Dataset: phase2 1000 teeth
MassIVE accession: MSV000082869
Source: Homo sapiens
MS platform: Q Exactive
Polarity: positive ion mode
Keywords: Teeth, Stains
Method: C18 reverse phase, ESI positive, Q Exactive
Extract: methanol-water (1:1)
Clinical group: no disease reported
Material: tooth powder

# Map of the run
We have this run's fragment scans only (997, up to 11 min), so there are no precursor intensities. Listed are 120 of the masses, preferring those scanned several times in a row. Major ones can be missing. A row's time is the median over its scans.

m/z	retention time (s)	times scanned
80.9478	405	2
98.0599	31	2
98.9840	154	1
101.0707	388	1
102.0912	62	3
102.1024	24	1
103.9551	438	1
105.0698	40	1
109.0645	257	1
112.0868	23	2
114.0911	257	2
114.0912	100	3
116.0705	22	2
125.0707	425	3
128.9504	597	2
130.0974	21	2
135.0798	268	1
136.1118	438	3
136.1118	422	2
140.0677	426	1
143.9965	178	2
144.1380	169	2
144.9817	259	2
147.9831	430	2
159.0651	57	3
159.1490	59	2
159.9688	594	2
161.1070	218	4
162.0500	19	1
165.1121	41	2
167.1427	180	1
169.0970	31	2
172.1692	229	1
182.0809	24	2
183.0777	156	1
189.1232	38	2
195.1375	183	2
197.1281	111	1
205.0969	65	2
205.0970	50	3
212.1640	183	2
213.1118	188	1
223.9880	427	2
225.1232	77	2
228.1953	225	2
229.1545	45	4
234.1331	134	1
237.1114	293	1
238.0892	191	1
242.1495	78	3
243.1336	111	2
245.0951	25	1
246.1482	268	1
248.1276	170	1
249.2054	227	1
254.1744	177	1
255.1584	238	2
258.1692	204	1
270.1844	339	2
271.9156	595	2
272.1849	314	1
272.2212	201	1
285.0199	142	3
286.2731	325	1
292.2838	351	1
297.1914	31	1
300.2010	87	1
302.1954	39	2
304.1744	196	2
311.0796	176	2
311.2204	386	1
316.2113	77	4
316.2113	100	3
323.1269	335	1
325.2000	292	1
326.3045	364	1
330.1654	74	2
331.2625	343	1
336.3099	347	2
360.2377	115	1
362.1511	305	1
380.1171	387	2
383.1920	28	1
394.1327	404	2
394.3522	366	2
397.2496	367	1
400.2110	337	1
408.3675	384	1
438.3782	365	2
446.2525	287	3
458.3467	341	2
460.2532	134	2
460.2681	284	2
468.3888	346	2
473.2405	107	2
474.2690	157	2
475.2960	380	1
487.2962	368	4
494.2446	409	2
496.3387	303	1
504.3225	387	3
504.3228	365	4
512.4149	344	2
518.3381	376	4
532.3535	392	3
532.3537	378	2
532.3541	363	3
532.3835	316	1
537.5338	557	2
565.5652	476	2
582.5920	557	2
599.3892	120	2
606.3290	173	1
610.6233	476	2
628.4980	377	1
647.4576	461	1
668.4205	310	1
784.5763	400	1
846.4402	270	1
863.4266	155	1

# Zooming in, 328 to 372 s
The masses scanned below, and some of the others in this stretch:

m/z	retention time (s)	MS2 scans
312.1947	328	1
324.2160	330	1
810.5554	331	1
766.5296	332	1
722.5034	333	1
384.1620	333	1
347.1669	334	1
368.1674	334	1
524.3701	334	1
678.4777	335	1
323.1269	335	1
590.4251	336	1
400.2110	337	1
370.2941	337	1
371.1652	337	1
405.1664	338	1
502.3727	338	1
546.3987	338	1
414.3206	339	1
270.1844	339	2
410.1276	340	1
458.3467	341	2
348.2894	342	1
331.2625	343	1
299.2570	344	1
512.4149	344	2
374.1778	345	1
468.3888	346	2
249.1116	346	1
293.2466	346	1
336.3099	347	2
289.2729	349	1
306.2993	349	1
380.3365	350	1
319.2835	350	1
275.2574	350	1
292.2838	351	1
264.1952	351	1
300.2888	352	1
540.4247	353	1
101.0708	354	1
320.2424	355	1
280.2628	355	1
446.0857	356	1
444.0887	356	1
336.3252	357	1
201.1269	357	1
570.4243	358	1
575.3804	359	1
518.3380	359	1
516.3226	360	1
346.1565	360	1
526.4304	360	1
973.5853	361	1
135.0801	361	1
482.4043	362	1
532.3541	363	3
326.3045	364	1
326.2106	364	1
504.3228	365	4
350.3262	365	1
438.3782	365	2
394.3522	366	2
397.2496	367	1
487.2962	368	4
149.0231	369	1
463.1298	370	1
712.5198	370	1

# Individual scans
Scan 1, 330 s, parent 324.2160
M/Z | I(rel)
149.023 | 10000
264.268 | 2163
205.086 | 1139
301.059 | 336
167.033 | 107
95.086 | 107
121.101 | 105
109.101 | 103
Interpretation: Likely formula C18H26O4 ([M+NH4]+, ion C18H30NO4+). Estimated probability 0.96. Likely class: Benzene and substituted derivatives.
Peak formulas, by exact mass: 149.023 = C8H5O3+
Structure candidates for C18H26O4 [M+NH4]+, most likely first: 1-O-butyl 2-O-hexyl benzene-1,2-dicarboxylate, CCCCCCOC(=O)c1ccccc1C(=O)OCCCC: 18% | other: 82%

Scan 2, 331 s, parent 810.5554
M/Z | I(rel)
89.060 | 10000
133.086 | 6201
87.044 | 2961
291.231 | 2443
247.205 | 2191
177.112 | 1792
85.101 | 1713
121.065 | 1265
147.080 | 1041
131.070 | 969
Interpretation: Tentatively CCCCCCCCCc1ccc(OCCOCCOCCOCCOCCOCCOCCOCCOCCOCCOCCOCCOCCO)cc1 or a related isomer (C41H76O14, [M+NH4]+). Estimated probability 0.52.
Peak formulas, by exact mass: 85.101 = C6H13+ | 87.044 = C4H7O2+ | 89.060 = C4H9O2+ | 121.065 = C8H9O+ | 131.070 = C6H11O3+ | 133.086 = C6H13O3+ | 147.080 = C10H11O+ | 177.112 = C8H17O4+ | 247.205 = C17H27O+ | 291.231 = C19H31O2+
Structure candidates for C41H76O14 [M+NH4]+, most likely first: CCCCCCCCCc1ccc(OCCOCCOCCOCCOCCOCCOCCOCCOCCOCCOCCOCCOCCO)cc1: 23% | CCCCCCC(C)(C)c1ccc(OCCOCCOCCOCCOCCOCCOCCOCCOCCOCCOCCOCCOCCO)cc1: 5% | CCC(C)CCC(CC)c1ccc(OCCOCCOCCOCCOCCOCCOCCOCCOCCOCCOCCOCCOCCO)cc1: 5% | CCCCCC(C)(CC)c1ccc(OCCOCCOCCOCCOCCOCCOCCOCCOCCOCCOCCOCCOCCO)cc1: 3% | other: 64%

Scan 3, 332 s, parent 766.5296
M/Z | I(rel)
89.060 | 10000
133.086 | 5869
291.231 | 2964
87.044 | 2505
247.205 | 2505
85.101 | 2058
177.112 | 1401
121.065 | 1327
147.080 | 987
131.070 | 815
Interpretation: Tentatively CCCCCCCCCc1ccc(OCCOCCOCCOCCOCCOCCOCCOCCOCCOCCOCCOCCO)cc1 or a related isomer (C39H72O13, [M+NH4]+). Estimated probability 0.52.
Peak formulas, by exact mass: 85.101 = C6H13+ | 87.044 = C4H7O2+ | 89.060 = C4H9O2+ | 121.065 = C8H9O+ | 131.070 = C6H11O3+ | 133.086 = C6H13O3+ | 147.080 = C10H11O+ | 177.112 = C8H17O4+ | 247.205 = C17H27O+ | 291.231 = C19H31O2+
Structure candidates for C39H72O13 [M+NH4]+, most likely first: CCCCCCCCCc1ccc(OCCOCCOCCOCCOCCOCCOCCOCCOCCOCCOCCOCCO)cc1: 33% | CCCCCCC(C)(C)c1ccc(OCCOCCOCCOCCOCCOCCOCCOCCOCCOCCOCCOCCO)cc1: 4% | other: 63%

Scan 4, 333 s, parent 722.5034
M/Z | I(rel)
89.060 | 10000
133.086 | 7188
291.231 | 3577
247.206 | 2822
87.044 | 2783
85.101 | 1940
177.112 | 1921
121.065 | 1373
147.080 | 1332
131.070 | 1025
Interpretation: Tentatively CCCCCCCCCc1ccc(OCCOCCOCCOCCOCCOCCOCCOCCOCCOCCOCCO)cc1 or a related isomer (C37H68O12, [M+NH4]+). Estimated probability 0.52. Likely class: Phenol ethers.
Peak formulas, by exact mass: 85.101 = C6H13+ | 87.044 = C4H7O2+ | 89.060 = C4H9O2+ | 121.065 = C8H9O+ | 131.070 = C6H11O3+ | 133.086 = C6H13O3+ | 147.080 = C10H11O+ | 177.112 = C8H17O4+ | 247.206 = C17H27O+ | 291.231 = C19H31O2+
Structure candidates for C37H68O12 [M+NH4]+, most likely first: CCCCCCCCCc1ccc(OCCOCCOCCOCCOCCOCCOCCOCCOCCOCCOCCO)cc1: 37% | CCCCCCC(C)(C)c1ccc(OCCOCCOCCOCCOCCOCCOCCOCCOCCOCCOCCO)cc1: 11% | CCC(C)CCC(CC)c1ccc(OCCOCCOCCOCCOCCOCCOCCOCCOCCOCCOCCO)cc1: 6% | other: 46%

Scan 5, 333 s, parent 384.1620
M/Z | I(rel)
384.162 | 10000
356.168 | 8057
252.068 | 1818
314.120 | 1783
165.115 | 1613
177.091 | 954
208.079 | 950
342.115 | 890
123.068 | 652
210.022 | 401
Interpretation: Formula only (level 4): ion C22H26NO3S+; adduct uncertain.
Peak formulas, by exact mass: 165.115 = C10H15NO+• | 177.091 = C11H13O2+ | 208.079 = C11H14NOS+ | 210.022 = C9H8NO3S+ | 252.068 = C12H14NO3S+ | 314.120 = C18H20NO2S+ (loss of C4H6O) | 342.115 = C19H20NO3S+ (loss of C3H6) | 356.168 = C21H26NO2S+ (loss of CO) | 384.162 = C22H26NO3S+ (precursor)

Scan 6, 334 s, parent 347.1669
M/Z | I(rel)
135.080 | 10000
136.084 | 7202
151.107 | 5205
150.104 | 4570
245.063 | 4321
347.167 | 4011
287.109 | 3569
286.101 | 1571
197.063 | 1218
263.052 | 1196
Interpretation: Small ions: 151.107 C5H15N2O3+, 135.080 C9H11O+. Tentative formulas, best first: C12H23N6O6+, score 0.09. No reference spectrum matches.

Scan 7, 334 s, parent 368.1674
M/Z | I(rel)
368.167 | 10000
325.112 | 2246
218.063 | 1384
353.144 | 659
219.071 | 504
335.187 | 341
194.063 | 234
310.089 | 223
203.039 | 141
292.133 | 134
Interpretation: Likely formula C22H25NO2S ([M+H]+, ion C22H26NO2S+). Estimated probability 0.81.
Peak formulas, by exact mass: 194.063 = C10H12NOS+ | 218.063 = C12H12NOS+ | 219.071 = C12H13NOS+• | 292.133 = C19H18NO2+ (loss of C3H8S) | 310.089 = C18H16NO2S+ (loss of C4H10) | 325.112 = C19H19NO2S+• | 335.187 = C22H25NO2+• | 353.144 = C21H23NO2S+• | 368.167 = C22H26NO2S+ (precursor)

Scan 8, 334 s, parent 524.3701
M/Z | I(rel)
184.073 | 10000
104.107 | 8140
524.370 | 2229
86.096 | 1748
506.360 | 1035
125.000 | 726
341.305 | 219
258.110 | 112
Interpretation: lysophosphatidylcholine; LPC 18:0; C26H54NO7P; [M+H]+. Branching and the place of the chain on the backbone are not determined.
Peak formulas, by exact mass: 86.096 = C5H12N+ | 104.107 = C5H14NO+ | 125.000 = C2H6O4P+ | 184.073 = C5H15NO4P+ | 506.360 = C26H53NO6P+ (loss of H2O) | 524.370 = C26H55NO7P+ (precursor)

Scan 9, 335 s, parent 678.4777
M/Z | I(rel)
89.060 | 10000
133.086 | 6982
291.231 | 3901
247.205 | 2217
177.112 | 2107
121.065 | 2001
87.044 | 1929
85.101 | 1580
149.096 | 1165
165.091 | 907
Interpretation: Tentatively CCCCCCCCCc1ccc(OCCOCCOCCOCCOCCOCCOCCOCCOCCOCCO)cc1 or a related isomer (C35H64O11, [M+NH4]+). Estimated probability 0.52.
Peak formulas, by exact mass: 85.101 = C6H13+ | 87.044 = C4H7O2+ | 89.060 = C4H9O2+ | 121.065 = C8H9O+ | 133.086 = C6H13O3+ | 149.096 = C10H13O+ | 165.091 = C10H13O2+ | 177.112 = C8H17O4+ | 247.205 = C17H27O+ | 291.231 = C19H31O2+
Structure candidates for C35H64O11 [M+NH4]+, most likely first: CCCCCCCCCc1ccc(OCCOCCOCCOCCOCCOCCOCCOCCOCCOCCO)cc1: 18% | CCCCCCC(C)(C)c1ccc(OCCOCCOCCOCCOCCOCCOCCOCCOCCOCCO)cc1: 14% | CC(C)CC(C)CC(C)c1ccc(OCCOCCOCCOCCOCCOCCOCCOCCOCCOCCO)cc1: 6% | other: 62%

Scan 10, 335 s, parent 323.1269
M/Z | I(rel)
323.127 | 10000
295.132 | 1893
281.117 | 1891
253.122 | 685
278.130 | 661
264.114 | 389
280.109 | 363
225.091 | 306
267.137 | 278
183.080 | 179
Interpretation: Composition C20H19O4+; not identified further. Estimated probability 0.99.
Peak formulas, by exact mass: 183.080 = C13H11O+ | 225.091 = C15H13O2+ (loss of C5H6O2) | 253.122 = C17H17O2+ (loss of C3H2O2) | 264.114 = C18H16O2+• | 267.137 = C18H19O2+ (loss of C2O2) | 278.130 = C19H18O2+• | 280.109 = C18H16O3+• | 281.117 = C18H17O3+ (loss of C2H2O) | 295.132 = C19H19O3+ (loss of CO) | 323.127 = C20H19O4+ (precursor)

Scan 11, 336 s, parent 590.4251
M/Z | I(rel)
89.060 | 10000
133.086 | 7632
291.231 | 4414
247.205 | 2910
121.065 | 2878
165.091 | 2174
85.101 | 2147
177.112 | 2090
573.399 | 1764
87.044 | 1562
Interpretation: Tentatively CCCCCCCCCc1ccc(OCCOCCOCCOCCOCCOCCOCCOCCO)cc1 or a related isomer (C31H56O9, [M+NH4]+). Estimated probability 0.52. Likely class: Phenol ethers.
Peak formulas, by exact mass: 85.101 = C6H13+ | 87.044 = C4H7O2+ | 121.065 = C8H9O+ | 165.091 = C10H13O2+ | 247.205 = C17H27O+ | 291.231 = C19H31O2+ | 573.399 = C31H57O9+ (loss of NH3)
Structure candidates for C31H56O9 [M+NH4]+, most likely first: CCCCCCCCCc1ccc(OCCOCCOCCOCCOCCOCCOCCOCCO)cc1: 30% | CCCCCCC(C)(C)c1ccc(OCCOCCOCCOCCOCCOCCOCCOCCO)cc1: 20% | other: 50%

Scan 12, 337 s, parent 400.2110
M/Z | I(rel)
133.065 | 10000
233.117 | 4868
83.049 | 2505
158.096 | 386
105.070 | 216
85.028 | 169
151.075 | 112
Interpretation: Likely formula C23H26O5 ([M+NH4]+, ion C23H30NO5+). Estimated probability 0.95. Likely class: Benzene and substituted derivatives.
Peak formulas, by exact mass: 83.049 = C5H7O+ | 133.065 = C9H9O+ | 233.117 = C14H17O3+

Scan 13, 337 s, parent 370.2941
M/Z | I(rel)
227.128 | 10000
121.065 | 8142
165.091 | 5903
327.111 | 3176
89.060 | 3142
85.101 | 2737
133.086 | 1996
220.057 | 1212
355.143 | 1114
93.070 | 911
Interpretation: Likely formula C21H36O4 ([M+NH4]+, ion C21H40NO4+). Estimated probability 0.98.
Peak formulas, by exact mass: 85.101 = C6H13+ | 93.070 = C7H9+ | 121.065 = C8H9O+ | 165.091 = C10H13O2+ | 227.128 = C12H19O4+

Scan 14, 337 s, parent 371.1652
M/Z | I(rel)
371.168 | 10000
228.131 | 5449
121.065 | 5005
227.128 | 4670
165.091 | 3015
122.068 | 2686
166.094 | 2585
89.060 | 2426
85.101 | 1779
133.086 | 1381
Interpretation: Small ions: 89.060 C4H9O2+, 85.101 C6H13+. Often a marker: 89.060 (polyethylene glycol unit); isomers are possible. No formula scored well. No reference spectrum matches.

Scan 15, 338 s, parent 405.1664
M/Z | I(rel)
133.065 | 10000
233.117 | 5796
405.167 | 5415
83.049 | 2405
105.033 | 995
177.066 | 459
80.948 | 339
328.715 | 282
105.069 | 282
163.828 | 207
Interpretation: Appears at about the same time as scan 12, and together they fit one molecule, C23H26O5, as [M+NH4]+ there and [M+Na]+ here. The ion is then C23H26NaO5+.
Peak formulas, by exact mass: 83.049 = C5H7O+ | 105.033 = C7H5O+ | 133.065 = C9H9O+ | 233.117 = C14H17O3+ | 405.167 = C23H26NaO5+ (precursor)
Structure candidates for C23H26O5 [M+Na]+, most likely first: COc1ccc(C2CC(=O)c3c(OC)cc(OC)c(CC=C(C)C)c3O2)cc1: 13% | other: 87%

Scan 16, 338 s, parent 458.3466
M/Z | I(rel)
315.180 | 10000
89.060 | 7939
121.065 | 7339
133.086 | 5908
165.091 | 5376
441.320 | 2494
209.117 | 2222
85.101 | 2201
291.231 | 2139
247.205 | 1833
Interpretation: Likely formula C25H44O6 ([M+NH4]+, ion C25H48NO6+). Estimated probability 1.00.
Peak formulas, by exact mass: 85.101 = C6H13+ | 121.065 = C8H9O+ | 165.091 = C10H13O2+ | 209.117 = C12H17O3+ | 247.205 = C17H27O+ | 315.180 = C16H27O6+ | 441.320 = C25H45O6+ (loss of NH3)
Structure candidates for C25H44O6 [M+NH4]+, most likely first: CCCCCCC(C)(C)c1ccc(OCCOCCOCCOCCOCCO)cc1: 28% | CCCCCCCCCc1ccc(OCCOCCOCCOCCOCCO)cc1: 14% | other: 58%

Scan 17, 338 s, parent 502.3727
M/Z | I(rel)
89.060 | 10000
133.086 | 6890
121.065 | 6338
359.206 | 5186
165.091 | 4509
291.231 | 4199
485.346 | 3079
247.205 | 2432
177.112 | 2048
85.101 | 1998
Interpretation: Likely formula C27H48O7 ([M+NH4]+, ion C27H52NO7+). Estimated probability 1.00. Likely class: Benzene and substituted derivatives.
Peak formulas, by exact mass: 85.101 = C6H13+ | 121.065 = C8H9O+ | 165.091 = C10H13O2+ | 247.205 = C17H27O+ | 359.206 = C18H31O7+ | 485.346 = C27H49O7+ (loss of NH3)
Structure candidates for C27H48O7 [M+NH4]+, most likely first: CCCCCCC(C)(C)c1ccc(OCCOCCOCCOCCOCCOCCO)cc1: 21% | CCCCCCCCCc1ccc(OCCOCCOCCOCCOCCOCCO)cc1: 14% | other: 65%

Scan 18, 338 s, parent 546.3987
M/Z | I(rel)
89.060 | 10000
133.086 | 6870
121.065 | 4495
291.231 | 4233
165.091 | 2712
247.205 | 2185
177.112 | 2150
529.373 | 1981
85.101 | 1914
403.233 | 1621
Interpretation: Composition C29H56NO8+; not identified further. Estimated probability 1.00. Likely class: Benzene and substituted derivatives.
Peak formulas, by exact mass: 85.101 = C6H13+ | 121.065 = C8H9O+ | 165.091 = C10H13O2+ | 247.205 = C17H27O+ | 291.231 = C19H31O2+ | 403.233 = C20H35O8+ | 529.373 = C29H53O8+ (loss of NH3)

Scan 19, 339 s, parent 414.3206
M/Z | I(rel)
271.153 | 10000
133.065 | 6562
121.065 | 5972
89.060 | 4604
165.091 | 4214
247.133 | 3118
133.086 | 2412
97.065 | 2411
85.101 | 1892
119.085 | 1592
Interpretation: Likely formula C23H40O5 ([M+NH4]+, ion C23H44NO5+). Estimated probability 0.96.
Peak formulas, by exact mass: 85.101 = C6H13+ | 97.065 = C6H9O+ | 119.085 = C9H11+ | 121.065 = C8H9O+ | 133.065 = C9H9O+ | 165.091 = C10H13O2+ | 271.153 = C14H23O5+

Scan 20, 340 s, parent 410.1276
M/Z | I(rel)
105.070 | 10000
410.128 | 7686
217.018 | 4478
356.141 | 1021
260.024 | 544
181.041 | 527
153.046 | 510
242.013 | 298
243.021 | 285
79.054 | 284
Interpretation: Likely formula C21H25Cl2NO3 ([M+H]+, ion C21H26Cl2NO3+). Estimated probability 0.87.
Peak formulas, by exact mass: 105.070 = C8H9+ | 153.046 = C9H10Cl+ | 181.041 = C10H10ClO+ | 217.018 = C10H11Cl2O+ | 260.024 = C11H12Cl2NO2+ | 356.141 = C21H23ClNO2+ | 410.128 = C21H26Cl2NO3+ (precursor)

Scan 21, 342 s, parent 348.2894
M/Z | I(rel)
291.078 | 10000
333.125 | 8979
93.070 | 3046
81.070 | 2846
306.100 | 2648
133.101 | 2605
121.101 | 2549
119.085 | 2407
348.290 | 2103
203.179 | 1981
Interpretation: Composition C22H38NO2+; not identified further. Estimated probability 0.97.
Peak formulas, by exact mass: 81.070 = C6H9+ | 93.070 = C7H9+ | 119.085 = C9H11+ | 121.101 = C9H13+ | 133.101 = C10H13+ | 203.179 = C15H23+ | 348.290 = C22H38NO2+ (precursor)

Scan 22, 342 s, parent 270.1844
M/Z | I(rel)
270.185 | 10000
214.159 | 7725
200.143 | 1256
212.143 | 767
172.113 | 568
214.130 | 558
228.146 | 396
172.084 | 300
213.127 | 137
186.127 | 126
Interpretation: Ion formula probably C18H24NO+. Estimated probability 0.87.
Peak formulas, by exact mass: 172.113 = C12H14N+ (loss of C6H10O) | 200.143 = C14H18N+ (loss of C4H6O) | 212.143 = C15H18N+ (loss of C3H6O) | 214.159 = C15H20N+ (loss of C3H4O) | 270.185 = C18H24NO+ (precursor)

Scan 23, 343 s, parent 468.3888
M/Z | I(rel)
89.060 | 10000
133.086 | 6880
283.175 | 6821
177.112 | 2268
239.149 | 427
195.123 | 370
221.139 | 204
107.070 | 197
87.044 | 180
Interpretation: Likely formula C24H50O7 ([M+NH4]+, ion C24H54NO7+). Estimated probability 0.84. Likely class: Organooxygen compounds.
Peak formulas, by exact mass: 239.149 = C10H23O6+ | 283.175 = C12H27O7+
Structure candidates for C24H50O7 [M+NH4]+, most likely first: Hexaethylene glycol monododecyl ether, CCCCCCCCCCCCOCCOCCOCCOCCOCCOCCO: 38% | CCCCCCCCCCC(C)OCCOCCOCCOCCOCCOCCO (in silico): 5% | other: 57%

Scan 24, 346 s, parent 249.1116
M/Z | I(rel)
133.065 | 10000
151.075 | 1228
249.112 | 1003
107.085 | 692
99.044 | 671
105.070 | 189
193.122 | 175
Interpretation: Likely formula C14H16O4 ([M+H]+, ion C14H17O4+). Estimated probability 0.74.
Peak formulas, by exact mass: 99.044 = C5H7O2+ | 107.085 = C8H11+ | 133.065 = C9H9O+ | 151.075 = C9H11O2+ (loss of C5H6O2) | 249.112 = C14H17O4+ (precursor)

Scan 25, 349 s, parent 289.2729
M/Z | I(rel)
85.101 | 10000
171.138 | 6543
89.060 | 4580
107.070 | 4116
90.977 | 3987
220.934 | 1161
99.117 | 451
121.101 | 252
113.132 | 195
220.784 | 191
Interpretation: Likely formula C17H36O3 ([M+H]+, ion C17H37O3+). Estimated probability 0.98. Likely class: Organooxygen compounds.
Peak formulas, by exact mass: 85.101 = C6H13+ | 99.117 = C7H15+ | 107.070 = C4H11O3+
Structure candidates for C17H36O3 [M+H]+, most likely first: 2-(2-tridecoxyethoxy)ethanol, CCCCCCCCCCCCCOCCOCCO: 39% | 2-[2-(11-methyldodecoxy)ethoxy]ethanol, CC(C)CCCCCCCCCCOCCOCCO: 4% | CCC(C)CCCCCCCCCOCCOCCO (in silico): 3% | other: 54%

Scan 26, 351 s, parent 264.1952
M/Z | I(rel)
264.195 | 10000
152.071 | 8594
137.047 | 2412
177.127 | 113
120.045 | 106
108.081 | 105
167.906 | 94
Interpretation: Likely formula C16H25NO2 ([M+H]+, ion C16H26NO2+). Estimated probability 0.85.
Peak formulas, by exact mass: 137.047 = C7H7NO2+• | 152.071 = C8H10NO2+ | 264.195 = C16H26NO2+ (precursor)

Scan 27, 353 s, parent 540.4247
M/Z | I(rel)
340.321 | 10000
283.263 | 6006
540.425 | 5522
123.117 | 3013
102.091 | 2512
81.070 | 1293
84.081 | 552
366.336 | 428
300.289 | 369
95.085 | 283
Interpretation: Composition C31H58NO6+; not identified further. Estimated probability 0.99.
Peak formulas, by exact mass: 81.070 = C6H9+ | 84.081 = C5H10N+ | 102.091 = C5H12NO+ | 123.117 = C9H15+ | 283.263 = C18H35O2+ | 340.321 = C21H42NO2+ | 366.336 = C23H44NO2+ | 540.425 = C31H58NO6+ (precursor)

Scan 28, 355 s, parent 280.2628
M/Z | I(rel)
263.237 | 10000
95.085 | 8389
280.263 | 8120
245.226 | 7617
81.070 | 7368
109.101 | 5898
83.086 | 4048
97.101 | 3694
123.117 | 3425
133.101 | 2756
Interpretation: Composition C18H34NO+; not identified further. Estimated probability 1.00. Likely class: Fatty Acyls.
Peak formulas, by exact mass: 81.070 = C6H9+ | 83.086 = C6H11+ | 95.085 = C7H11+ | 97.101 = C7H13+ | 109.101 = C8H13+ | 123.117 = C9H15+ | 133.101 = C10H13+ | 245.226 = C18H29+ (loss of H2O + NH3) | 263.237 = C18H31O+ (loss of NH3) | 280.263 = C18H34NO+ (precursor)

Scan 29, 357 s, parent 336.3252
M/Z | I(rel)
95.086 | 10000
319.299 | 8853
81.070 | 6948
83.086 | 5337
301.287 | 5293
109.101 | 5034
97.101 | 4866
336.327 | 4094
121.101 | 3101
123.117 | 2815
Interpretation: Composition C22H42NO+; not identified further. Estimated probability 0.99.
Peak formulas, by exact mass: 81.070 = C6H9+ | 83.086 = C6H11+ | 95.086 = C7H11+ | 97.101 = C7H13+ | 109.101 = C8H13+ | 121.101 = C9H13+ | 123.117 = C9H15+ | 301.287 = C22H37+ (loss of H2O + NH3) | 319.299 = C22H39O+ (loss of NH3) | 336.327 = C22H42NO+ (precursor)

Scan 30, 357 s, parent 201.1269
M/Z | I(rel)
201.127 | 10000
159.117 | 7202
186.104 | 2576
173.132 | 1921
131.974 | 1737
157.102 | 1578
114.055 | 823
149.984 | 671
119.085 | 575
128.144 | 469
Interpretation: Composition C14H17O+; not identified further. Estimated probability 0.99.
Peak formulas, by exact mass: 119.085 = C9H11+ (loss of C5H6O) | 157.102 = C12H13+ (loss of C2H4O) | 159.117 = C12H15+ (loss of C2H2O) | 173.132 = C13H17+ (loss of CO) | 186.104 = C13H14O+• | 201.127 = C14H17O+ (precursor)

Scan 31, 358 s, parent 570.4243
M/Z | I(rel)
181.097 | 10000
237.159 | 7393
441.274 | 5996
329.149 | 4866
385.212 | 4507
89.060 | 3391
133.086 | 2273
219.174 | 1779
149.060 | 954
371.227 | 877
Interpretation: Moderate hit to Antioxidant 1024, CC(C)(C)c1cc(CCC(=O)NNC(=O)CCc2cc(C(C)(C)C)c(O)c(C(C)(C)C)c2)cc(C(C)(C)C)c1O; C34H52N2O4 as [M+NH4]+. The formula is firmer than the structure.
Peak formulas, by exact mass: 149.060 = C9H9O2+ | 181.097 = C9H13N2O2+ | 219.174 = C15H23O+ | 237.159 = C13H21N2O2+ | 329.149 = C18H21N2O4+ | 385.212 = C22H29N2O4+ | 441.274 = C26H37N2O4+

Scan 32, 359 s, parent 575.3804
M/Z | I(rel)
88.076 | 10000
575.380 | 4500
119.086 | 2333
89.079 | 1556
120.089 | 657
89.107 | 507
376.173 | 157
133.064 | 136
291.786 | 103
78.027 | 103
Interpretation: Appears at about the same time as scan 31, and the two masses fit one molecule, C34H52N2O4, as [M+NH4]+ there and [M+Na]+ here. [M+Na]+ of C34H52N2O4, probably Antioxidant 1024, CC(C)(C)c1cc(CCC(=O)NNC(=O)CCc2cc(C(C)(C)C)c(O)c(C(C)(C)C)c2)cc(C(C)(C)C)c1O. Estimated probability 0.86. Likely class: Benzene and substituted derivatives. This ion alone may not settle the call.
Peak formulas, by exact mass: 88.076 = C4H10NO+ | 89.107 = C4H13N2+ | 119.086 = C9H11+ | 575.380 = C34H52N2NaO4+ (precursor)

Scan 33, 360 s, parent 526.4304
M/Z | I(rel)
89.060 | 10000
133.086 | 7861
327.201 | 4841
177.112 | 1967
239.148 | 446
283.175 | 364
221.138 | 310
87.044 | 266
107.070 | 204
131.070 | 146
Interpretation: Likely formula C27H56O8 ([M+NH4]+, ion C27H60NO8+). Estimated probability 0.99.
Peak formulas, by exact mass: 239.148 = C10H23O6+ | 327.201 = C14H31O8+
Structure candidates for C27H56O8 [M+NH4]+, most likely first: CCCCCCCCCCCCCOCCOCCOCCOCCOCCOCCOCCO: 19% | CCCCCCCCCCCC(C)OCCOCCOCCOCCOCCOCCOCCO (in silico): 10% | other: 71%

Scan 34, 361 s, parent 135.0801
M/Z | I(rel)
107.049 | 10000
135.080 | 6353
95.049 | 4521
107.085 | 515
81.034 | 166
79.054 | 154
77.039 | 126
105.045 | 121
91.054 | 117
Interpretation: Composition C9H11O+; not identified further. Estimated probability 1.00. Likely class: Phenol ethers.
Peak formulas, by exact mass: 95.049 = C6H7O+ (loss of C3H4) | 107.049 = C7H7O+ (loss of C2H4) | 107.085 = C8H11+ (loss of CO) | 135.080 = C9H11O+ (precursor)

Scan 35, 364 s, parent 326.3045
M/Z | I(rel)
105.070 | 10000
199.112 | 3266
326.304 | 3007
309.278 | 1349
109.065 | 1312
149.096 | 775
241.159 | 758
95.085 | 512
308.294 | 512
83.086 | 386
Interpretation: Composition C20H40NO2+; not identified further. Estimated probability 1.00.
Peak formulas, by exact mass: 95.085 = C7H11+ | 105.070 = C8H9+ | 109.065 = C7H9O+ | 149.096 = C10H13O+ | 308.294 = C20H38NO+ (loss of H2O) | 309.278 = C20H37O2+ (loss of NH3) | 326.304 = C20H40NO2+ (precursor)

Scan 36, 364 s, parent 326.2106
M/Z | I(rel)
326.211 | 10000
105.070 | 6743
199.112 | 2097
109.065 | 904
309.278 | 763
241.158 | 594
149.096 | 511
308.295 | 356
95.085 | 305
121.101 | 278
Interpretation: Composition C21H28NO2+; not identified further. Estimated probability 1.00.
Peak formulas, by exact mass: 95.085 = C7H11+ | 105.070 = C8H9+ | 109.065 = C7H9O+ | 121.101 = C9H13+ | 149.096 = C10H13O+ | 199.112 = C14H15O+ | 241.158 = C17H21O+ (loss of C4H7NO) | 326.211 = C21H28NO2+ (precursor)

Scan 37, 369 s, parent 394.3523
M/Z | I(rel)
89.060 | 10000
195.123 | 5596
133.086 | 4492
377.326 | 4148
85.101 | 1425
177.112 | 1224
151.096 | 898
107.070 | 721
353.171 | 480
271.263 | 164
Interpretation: Likely formula C21H44O5 ([M+NH4]+, ion C21H48NO5+). Estimated probability 0.95. Likely class: Organooxygen compounds.
Peak formulas, by exact mass: 85.101 = C6H13+ | 107.070 = C4H11O3+ | 151.096 = C6H15O4+ | 195.123 = C8H19O5+ | 377.326 = C21H45O5+ (loss of NH3)
Structure candidates for C21H44O5 [M+NH4]+, most likely first: 2-[2-[2-(2-tridecoxyethoxy)ethoxy]ethoxy]ethanol, CCCCCCCCCCCCCOCCOCCOCCOCCO: 13% | 2-[2-[2-(2-tridecan-7-yloxyethoxy)ethoxy]ethoxy]ethanol, CCCCCCC(CCCCCC)OCCOCCOCCOCCO: 6% | CCCCCCCCCCCC(C)OCCOCCOCCOCCO (in silico): 4% | other: 77%

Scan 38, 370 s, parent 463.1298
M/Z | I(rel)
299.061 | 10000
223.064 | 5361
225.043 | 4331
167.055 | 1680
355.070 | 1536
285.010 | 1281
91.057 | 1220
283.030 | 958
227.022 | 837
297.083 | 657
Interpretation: Likely siloxane background ion. Estimated probability 0.92.

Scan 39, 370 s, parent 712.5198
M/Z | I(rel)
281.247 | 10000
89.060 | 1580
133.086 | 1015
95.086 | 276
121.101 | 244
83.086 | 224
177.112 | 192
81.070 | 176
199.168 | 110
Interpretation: Likely formula C36H70O12 ([M+NH4]+, ion C36H74NO12+). Estimated probability 0.97. Likely class: Fatty Acyls.
Peak formulas, by exact mass: 89.060 = C4H9O2+ | 133.086 = C6H13O3+ | 281.247 = C18H33O2+
Structure candidates for C36H70O12 [M+NH4]+, most likely first: CCCCCCC(O)CC=CCCCCCCCC(=O)OCCOCCOCCOCCOCCOCCOCCOCCOCCO (in silico): 7% | CCCCCCC=CCCCCCCCC(=O)OCCOCCOCCOCCOCCOCCOCCOCCOCCOCCO (in silico): 3% | other: 90%

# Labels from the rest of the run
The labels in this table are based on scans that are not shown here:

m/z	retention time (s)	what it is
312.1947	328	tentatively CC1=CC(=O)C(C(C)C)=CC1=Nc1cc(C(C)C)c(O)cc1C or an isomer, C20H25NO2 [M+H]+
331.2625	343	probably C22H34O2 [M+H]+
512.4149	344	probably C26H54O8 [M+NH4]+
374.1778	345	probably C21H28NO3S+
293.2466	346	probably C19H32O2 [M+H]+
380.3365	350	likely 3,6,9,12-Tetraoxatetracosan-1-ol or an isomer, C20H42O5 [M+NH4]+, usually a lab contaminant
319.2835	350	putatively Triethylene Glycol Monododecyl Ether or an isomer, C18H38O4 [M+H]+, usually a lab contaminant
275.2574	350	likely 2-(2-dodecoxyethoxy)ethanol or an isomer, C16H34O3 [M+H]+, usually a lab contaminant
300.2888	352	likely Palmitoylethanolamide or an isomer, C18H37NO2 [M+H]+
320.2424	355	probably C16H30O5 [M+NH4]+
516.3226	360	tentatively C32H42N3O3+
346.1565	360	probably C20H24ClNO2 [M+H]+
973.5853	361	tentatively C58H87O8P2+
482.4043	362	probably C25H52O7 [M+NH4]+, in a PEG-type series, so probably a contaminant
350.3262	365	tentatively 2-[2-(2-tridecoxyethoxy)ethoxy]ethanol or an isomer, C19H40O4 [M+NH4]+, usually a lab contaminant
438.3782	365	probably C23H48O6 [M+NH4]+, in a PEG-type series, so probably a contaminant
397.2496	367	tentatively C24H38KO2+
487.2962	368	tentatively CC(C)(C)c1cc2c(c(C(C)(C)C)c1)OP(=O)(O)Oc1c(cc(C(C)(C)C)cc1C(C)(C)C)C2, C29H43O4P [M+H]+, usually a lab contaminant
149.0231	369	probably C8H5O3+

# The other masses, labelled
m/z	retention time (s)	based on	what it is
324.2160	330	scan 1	probably C18H26O4 [M+NH4]+
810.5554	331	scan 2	tentatively CCCCCCCCCc1ccc(OCCOCCOCCOCCOCCOCCOCCOCCOCCOCCOCCOCCOCCO)cc1 or an isomer, C41H76O14 [M+NH4]+, usually a lab contaminant
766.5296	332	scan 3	tentatively CCCCCCCCCc1ccc(OCCOCCOCCOCCOCCOCCOCCOCCOCCOCCOCCOCCO)cc1 or an isomer, C39H72O13 [M+NH4]+, usually a lab contaminant
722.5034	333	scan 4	tentatively CCCCCCCCCc1ccc(OCCOCCOCCOCCOCCOCCOCCOCCOCCOCCOCCO)cc1 or an isomer, C37H68O12 [M+NH4]+, usually a lab contaminant
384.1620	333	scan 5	C22H26NO3S+
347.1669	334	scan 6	no label
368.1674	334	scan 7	probably C22H25NO2S [M+H]+
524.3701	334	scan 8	LPC 18:0, C26H54NO7P [M+H]+
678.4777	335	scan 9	tentatively CCCCCCCCCc1ccc(OCCOCCOCCOCCOCCOCCOCCOCCOCCOCCO)cc1 or an isomer, C35H64O11 [M+NH4]+, usually a lab contaminant
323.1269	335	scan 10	C20H19O4+
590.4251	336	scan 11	tentatively CCCCCCCCCc1ccc(OCCOCCOCCOCCOCCOCCOCCOCCO)cc1 or an isomer, C31H56O9 [M+NH4]+, usually a lab contaminant
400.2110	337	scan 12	probably C23H26O5 [M+NH4]+
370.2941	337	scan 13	probably C21H36O4 [M+NH4]+, in a PEG-type series, so probably a contaminant
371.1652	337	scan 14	no label
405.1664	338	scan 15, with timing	probably [M+Na]+ of the molecule that gives 400.2110 (C23H26O5)
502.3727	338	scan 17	probably C27H48O7 [M+NH4]+, in a PEG-type series, so probably a contaminant
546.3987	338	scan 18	C29H56NO8+, in a PEG-type series, so probably a contaminant
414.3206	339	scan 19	probably C23H40O5 [M+NH4]+, in a PEG-type series, so probably a contaminant
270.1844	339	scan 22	tentatively C18H24NO+
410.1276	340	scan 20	probably C21H25Cl2NO3 [M+H]+
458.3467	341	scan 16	probably C25H44O6 [M+NH4]+, in a PEG-type series, so probably a contaminant
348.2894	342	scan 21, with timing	probably [M+NH4]+ of the molecule that gives 331.2625 (C22H34O2)
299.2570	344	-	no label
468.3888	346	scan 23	probably C24H50O7 [M+NH4]+
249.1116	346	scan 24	probably C14H16O4 [M+H]+
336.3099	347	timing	probably [M+NH4]+ of the molecule that gives 319.2835 (putatively Triethylene Glycol Monododecyl Ether or an isomer), usually a lab contaminant
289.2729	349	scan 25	probably C17H36O3 [M+H]+
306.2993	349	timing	probably [M+NH4]+ of the molecule that gives 289.2729 (C17H36O3)
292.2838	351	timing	probably [M+NH4]+ of the molecule that gives 275.2574 (likely 2-(2-dodecoxyethoxy)ethanol or an isomer), usually a lab contaminant
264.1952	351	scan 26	probably C16H25NO2 [M+H]+
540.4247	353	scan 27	C31H58NO6+
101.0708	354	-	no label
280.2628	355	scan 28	C18H34NO+
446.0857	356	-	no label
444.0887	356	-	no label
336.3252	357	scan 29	C22H42NO+
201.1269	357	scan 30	C14H17O+
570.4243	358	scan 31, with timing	probably [M+NH4]+ of the molecule that gives 575.3804 (likely Antioxidant 1024), usually a lab contaminant
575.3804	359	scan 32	likely Antioxidant 1024, C34H52N2O4 [M+Na]+, usually a lab contaminant
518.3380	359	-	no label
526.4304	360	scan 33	probably C27H56O8 [M+NH4]+, in a PEG-type series, so probably a contaminant
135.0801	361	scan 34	C9H11O+
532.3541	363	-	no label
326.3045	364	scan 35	C20H40NO2+
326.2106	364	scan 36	C21H28NO2+
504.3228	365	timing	probably [M+NH4]+ of the molecule that gives 487.2962 (C29H43O4P), usually a lab contaminant
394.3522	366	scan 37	probably C21H44O5 [M+NH4]+, in a PEG-type series, so probably a contaminant
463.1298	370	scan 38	probably a siloxane background ion
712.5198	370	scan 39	probably C36H70O12 [M+NH4]+

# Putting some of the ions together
- At 337 s, 2 masses probably come from one molecule, C23H26O5: 400.2110 [M+NH4]+ and 405.1664 [M+Na]+.
- At 343 s, 2 masses probably come from one molecule, C22H34O2: 331.2625 [M+H]+ and 348.2894 [M+NH4]+.
- At 349 s, 2 masses probably come from one molecule, C17H36O3: 289.2729 [M+H]+ and 306.2993 [M+NH4]+.
- At 350 s, 2 masses probably come from one molecule, putatively Triethylene Glycol Monododecyl Ether or an isomer (C18H38O4), usually a lab contaminant: 319.2835 [M+H]+ and 336.3099 [M+NH4]+.
- At 350 s, 2 masses probably come from one molecule, likely 2-(2-dodecoxyethoxy)ethanol or an isomer (C16H34O3), usually a lab contaminant: 275.2574 [M+H]+ and 292.2838 [M+NH4]+.
- At 359 s, 2 masses probably come from one molecule, likely Antioxidant 1024 (C34H52N2O4), usually a lab contaminant: 575.3804 [M+Na]+ and 570.4243 [M+NH4]+.
- At 368 s, 2 masses probably come from one molecule, tentatively CC(C)(C)c1cc2c(c(C(C)(C)C)c1)OP(=O)(O)Oc1c(cc(C(C)(C)C)cc1C(C)(C)C)C2 (C29H43O4P), usually a lab contaminant: 487.2962 [M+H]+ and 504.3228 [M+NH4]+.